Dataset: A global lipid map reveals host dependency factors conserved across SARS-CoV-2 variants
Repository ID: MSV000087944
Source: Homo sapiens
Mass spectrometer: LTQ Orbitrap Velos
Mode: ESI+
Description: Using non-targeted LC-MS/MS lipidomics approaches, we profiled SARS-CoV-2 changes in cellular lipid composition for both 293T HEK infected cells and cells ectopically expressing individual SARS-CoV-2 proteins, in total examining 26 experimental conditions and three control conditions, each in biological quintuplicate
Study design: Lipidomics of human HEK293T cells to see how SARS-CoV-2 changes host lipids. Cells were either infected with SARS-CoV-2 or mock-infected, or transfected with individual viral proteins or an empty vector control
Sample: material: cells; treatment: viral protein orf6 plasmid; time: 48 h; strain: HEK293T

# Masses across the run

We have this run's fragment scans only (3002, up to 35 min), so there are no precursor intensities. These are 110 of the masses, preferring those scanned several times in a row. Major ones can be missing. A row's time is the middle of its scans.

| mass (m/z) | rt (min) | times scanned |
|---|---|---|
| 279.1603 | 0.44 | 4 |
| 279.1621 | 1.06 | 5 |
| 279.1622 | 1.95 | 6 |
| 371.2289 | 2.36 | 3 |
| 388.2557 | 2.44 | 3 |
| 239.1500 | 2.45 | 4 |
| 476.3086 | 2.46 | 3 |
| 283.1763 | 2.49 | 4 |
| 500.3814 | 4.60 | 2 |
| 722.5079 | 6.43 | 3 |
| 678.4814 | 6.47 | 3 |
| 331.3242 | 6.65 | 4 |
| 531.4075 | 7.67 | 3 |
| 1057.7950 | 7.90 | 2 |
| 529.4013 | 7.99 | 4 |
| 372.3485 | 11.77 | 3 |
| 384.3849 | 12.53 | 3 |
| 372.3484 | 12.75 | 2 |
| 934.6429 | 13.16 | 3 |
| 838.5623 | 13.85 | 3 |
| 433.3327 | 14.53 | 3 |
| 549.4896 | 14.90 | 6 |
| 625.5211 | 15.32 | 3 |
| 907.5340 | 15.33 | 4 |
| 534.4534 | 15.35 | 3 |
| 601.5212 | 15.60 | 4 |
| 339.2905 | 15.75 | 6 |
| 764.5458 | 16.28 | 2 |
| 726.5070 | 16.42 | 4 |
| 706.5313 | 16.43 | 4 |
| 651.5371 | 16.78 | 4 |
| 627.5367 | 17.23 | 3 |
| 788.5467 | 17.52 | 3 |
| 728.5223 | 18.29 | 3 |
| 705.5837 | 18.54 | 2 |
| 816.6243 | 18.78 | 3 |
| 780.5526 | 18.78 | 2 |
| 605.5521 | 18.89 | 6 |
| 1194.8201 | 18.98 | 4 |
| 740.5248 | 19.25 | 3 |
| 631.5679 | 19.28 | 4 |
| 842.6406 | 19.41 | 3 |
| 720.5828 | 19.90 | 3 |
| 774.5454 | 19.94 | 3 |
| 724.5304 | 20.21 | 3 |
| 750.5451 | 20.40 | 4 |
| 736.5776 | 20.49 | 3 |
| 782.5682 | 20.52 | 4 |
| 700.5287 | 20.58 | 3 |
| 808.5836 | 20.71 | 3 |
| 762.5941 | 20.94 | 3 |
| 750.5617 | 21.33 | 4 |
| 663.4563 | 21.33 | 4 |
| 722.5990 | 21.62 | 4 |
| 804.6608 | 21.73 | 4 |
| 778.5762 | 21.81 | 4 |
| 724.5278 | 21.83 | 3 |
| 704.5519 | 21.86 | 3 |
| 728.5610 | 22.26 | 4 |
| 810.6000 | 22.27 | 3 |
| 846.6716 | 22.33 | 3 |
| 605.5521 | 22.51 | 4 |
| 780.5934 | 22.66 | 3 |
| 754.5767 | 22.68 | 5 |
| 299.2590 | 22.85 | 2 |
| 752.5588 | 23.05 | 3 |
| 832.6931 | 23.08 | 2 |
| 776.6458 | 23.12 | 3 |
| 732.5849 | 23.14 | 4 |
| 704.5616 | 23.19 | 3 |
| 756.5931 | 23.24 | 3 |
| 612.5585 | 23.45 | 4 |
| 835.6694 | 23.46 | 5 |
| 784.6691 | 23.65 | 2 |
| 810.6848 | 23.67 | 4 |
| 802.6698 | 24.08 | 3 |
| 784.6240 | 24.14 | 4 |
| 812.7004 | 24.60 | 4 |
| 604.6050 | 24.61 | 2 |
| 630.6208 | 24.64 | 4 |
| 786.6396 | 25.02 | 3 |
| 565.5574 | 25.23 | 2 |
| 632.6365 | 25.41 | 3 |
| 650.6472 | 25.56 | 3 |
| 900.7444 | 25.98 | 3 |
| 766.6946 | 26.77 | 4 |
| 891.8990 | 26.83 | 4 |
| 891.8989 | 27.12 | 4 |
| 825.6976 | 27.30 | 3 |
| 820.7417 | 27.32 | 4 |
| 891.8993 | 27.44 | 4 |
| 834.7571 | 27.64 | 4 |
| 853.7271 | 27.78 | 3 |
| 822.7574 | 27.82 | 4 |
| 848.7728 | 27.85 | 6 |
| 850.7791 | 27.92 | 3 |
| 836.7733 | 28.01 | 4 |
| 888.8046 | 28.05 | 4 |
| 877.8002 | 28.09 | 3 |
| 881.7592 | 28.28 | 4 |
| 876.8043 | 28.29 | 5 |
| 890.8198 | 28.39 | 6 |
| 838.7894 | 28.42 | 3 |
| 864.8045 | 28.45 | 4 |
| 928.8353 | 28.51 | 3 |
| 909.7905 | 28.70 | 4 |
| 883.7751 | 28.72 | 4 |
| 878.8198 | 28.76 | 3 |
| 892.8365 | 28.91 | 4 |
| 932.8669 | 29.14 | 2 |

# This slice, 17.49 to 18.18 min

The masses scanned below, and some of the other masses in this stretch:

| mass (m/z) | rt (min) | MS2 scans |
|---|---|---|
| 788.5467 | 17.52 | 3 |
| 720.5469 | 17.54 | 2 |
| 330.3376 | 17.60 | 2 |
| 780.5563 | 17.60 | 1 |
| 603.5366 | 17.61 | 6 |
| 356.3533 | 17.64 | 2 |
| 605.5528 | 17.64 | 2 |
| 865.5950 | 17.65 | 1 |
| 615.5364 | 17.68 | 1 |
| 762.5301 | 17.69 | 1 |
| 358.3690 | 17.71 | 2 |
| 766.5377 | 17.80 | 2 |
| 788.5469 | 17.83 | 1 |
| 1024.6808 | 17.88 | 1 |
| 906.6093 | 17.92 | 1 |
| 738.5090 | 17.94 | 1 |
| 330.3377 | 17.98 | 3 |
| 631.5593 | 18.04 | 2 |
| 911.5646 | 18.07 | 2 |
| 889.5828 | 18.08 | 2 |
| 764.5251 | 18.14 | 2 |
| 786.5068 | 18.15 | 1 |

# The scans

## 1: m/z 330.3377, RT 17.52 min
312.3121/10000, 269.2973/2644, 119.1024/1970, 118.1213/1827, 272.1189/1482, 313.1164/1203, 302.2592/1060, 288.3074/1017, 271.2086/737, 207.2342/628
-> Tentative composition C20H44NO2+. Much of the strong signal is not assigned to this ion.

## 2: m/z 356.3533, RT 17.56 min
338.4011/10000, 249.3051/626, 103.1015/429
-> Composition C22H46NO2+; not identified further. Much of the strong signal is not assigned to this ion.

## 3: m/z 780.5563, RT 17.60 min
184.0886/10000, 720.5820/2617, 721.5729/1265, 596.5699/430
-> Probably PC 36:5, C44H78NO8P, as [M+H]+. Estimated probability 0.85.

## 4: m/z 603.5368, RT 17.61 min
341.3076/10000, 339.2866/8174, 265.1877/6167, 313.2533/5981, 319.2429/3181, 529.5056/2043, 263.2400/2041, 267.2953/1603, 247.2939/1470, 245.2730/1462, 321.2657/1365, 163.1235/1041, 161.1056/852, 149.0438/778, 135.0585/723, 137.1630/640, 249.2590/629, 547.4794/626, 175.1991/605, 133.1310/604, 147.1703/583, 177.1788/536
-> Assigned ions: 319.2429 C24H31+, 313.2533 C22H33O+, 249.2590 C18H33+. Tentative composition C39H71O4+.

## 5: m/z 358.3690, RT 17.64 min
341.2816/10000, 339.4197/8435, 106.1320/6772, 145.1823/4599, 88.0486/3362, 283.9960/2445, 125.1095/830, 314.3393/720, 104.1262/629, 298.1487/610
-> Tentative composition C22H48NO2+.

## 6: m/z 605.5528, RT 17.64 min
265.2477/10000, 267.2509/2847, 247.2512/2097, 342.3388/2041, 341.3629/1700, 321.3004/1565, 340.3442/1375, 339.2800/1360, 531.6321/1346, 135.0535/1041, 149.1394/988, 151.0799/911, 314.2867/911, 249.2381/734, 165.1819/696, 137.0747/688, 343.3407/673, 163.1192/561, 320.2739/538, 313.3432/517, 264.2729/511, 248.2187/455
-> Tentative composition C39H73O4+. This scan alone may not settle the call. Much of the strong signal is not assigned to this ion.

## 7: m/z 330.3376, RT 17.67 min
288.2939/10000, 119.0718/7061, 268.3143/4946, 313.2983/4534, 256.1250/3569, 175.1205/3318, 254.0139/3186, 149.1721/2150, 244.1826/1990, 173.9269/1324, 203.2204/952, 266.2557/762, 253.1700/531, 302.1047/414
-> Tentative composition C20H44NO2+. Much of the strong signal is not assigned to this ion.

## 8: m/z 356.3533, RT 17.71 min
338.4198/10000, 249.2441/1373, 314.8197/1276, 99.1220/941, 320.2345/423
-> Tentative composition C22H46NO2+. Much of the strong signal is not assigned to this ion.

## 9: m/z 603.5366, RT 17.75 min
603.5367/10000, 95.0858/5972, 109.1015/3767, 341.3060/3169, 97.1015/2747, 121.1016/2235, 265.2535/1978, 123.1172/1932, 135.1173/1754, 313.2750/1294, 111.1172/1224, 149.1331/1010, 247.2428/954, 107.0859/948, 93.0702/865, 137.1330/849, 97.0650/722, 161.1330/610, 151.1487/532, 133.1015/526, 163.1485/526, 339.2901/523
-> Assigned product ions: 341.3060 C21H41O3+, 109.1015 C8H13+, 95.0858 C7H11+. C39H71O4+; most likely C39H72O5 as [M+H-H2O]+. No structure assigned. Estimated probability 0.89.

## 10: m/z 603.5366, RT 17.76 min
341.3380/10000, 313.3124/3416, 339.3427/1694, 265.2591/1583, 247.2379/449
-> Composition C39H71O4+; not identified further. This scan alone may not settle the call.

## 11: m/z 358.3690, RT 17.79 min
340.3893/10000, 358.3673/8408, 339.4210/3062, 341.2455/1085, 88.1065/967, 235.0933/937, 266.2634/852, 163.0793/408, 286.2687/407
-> Tentative composition C22H48NO2+. This scan alone may not settle the call. Much of the strong signal is not assigned to this ion.

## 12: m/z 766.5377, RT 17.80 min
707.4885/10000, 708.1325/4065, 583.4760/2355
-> Tentative composition C41H78NNaO8P+.

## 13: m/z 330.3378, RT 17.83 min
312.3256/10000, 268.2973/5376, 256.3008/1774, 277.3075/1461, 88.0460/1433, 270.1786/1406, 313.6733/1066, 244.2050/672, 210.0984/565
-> Tentative composition C20H44NO2+.

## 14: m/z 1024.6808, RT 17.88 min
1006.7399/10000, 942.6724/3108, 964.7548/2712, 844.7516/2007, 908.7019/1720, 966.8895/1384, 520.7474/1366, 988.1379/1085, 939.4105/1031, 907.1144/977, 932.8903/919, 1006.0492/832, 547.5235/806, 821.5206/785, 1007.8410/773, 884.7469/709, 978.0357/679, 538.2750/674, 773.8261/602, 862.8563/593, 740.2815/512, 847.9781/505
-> Tentative composition C52H98NO18+. This scan alone may not settle the call. Much of the strong signal is not assigned to this ion.

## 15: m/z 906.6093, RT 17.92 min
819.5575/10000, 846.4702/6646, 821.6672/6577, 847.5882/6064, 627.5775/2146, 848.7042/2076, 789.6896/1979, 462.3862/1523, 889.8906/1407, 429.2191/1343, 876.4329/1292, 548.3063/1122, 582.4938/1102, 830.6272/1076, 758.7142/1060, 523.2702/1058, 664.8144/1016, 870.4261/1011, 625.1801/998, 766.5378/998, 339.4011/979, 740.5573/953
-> Tentative composition C47H89NO13P+. This scan alone may not settle the call.

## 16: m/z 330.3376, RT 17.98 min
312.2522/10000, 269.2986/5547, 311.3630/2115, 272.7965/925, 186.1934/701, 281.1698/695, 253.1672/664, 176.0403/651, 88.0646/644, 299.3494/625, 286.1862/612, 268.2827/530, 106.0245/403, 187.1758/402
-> Tentative composition C20H44NO2+. Much of the strong signal is not assigned to this ion.

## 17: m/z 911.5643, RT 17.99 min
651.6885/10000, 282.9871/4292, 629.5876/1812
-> Tentative composition C47H85NaO13P+. Much of the strong signal is not assigned to this ion.

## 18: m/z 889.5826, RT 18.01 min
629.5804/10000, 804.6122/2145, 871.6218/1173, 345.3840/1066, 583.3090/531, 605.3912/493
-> A weak lead: PI 38:3, C47H85O13P, [M+H]+. This scan alone may not settle the call. Estimated probability 0.68.

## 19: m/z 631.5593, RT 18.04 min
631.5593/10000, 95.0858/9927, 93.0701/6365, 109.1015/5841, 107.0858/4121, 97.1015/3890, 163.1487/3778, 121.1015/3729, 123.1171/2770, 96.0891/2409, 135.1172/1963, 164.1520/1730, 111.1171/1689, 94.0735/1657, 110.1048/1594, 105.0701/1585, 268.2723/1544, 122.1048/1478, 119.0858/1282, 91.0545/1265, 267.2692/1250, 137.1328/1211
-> Small ions: 109.1015 C8H13+, 107.0858 C8H11+, 97.1015 C7H13+, 95.0858 C7H11+, 93.0701 C7H9+.

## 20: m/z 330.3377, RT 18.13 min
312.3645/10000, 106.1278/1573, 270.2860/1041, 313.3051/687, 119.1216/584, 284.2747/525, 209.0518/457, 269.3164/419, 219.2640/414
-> Tentative composition C20H44NO2+. Much of the strong signal is not assigned to this ion.

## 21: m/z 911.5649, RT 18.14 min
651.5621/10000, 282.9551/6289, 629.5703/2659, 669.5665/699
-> Comes out with scan 18, and the two masses fit one molecule, C47H85O13P, as [M+H]+ there and [M+Na]+ here. The ion is then C47H85NaO13P+.

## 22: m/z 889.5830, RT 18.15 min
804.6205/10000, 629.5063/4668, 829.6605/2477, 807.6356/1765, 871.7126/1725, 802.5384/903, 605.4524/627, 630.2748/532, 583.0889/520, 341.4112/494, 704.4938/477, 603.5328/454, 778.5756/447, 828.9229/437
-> Tentative composition C47H86O13P+. This scan alone may not settle the call. Much of the strong signal is not assigned to this ion.

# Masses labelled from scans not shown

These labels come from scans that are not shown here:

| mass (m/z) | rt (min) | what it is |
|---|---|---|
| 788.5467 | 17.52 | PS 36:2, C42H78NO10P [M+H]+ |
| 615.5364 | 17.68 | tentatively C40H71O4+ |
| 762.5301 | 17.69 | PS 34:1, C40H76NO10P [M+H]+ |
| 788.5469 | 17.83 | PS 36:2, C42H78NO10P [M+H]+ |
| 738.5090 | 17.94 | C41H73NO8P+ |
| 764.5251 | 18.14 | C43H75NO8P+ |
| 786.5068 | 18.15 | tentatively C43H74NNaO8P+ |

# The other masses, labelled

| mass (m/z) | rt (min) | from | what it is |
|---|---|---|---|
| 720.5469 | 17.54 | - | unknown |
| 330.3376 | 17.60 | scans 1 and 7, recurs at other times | tentatively C20H44NO2+ (the spectrum may be mixed) (perhaps background, or a peak's tail) |
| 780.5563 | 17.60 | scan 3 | likely PC 36:5, C44H78NO8P [M+H]+ |
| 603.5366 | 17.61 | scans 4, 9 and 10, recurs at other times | probably C39H72O5 [M+H-H2O]+ (perhaps background, or a peak's tail) |
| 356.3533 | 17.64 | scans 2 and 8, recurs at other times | probably C22H46NO2+ (the spectrum may be mixed) (perhaps background, or a peak's tail) |
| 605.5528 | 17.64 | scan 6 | tentatively C39H73O4+ (the spectrum may be mixed) |
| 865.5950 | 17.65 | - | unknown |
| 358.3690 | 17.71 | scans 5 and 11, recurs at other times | tentatively C22H48NO2+ (perhaps background, or a peak's tail) |
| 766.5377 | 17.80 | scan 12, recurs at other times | tentatively C41H78NNaO8P+ (perhaps background, or a peak's tail) |
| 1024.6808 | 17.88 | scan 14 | tentatively C52H98NO18+ (the spectrum may be mixed) |
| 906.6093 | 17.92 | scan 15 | tentatively C47H89NO13P+ |
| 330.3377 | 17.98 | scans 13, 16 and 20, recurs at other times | tentatively C20H44NO2+ (perhaps background, or a peak's tail) |
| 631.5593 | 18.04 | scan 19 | unknown |
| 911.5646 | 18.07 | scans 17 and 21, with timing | probably [M+Na]+ of the molecule that gives 889.5828 (tentatively PI 38:3) |
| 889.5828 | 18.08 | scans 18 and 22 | tentatively PI 38:3, C47H85O13P [M+H]+ |

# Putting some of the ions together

- At 18.08 min, 2 masses probably come from one molecule, tentatively PI 38:3 (C47H85O13P): 889.5828 [M+H]+ and 911.5646 [M+Na]+.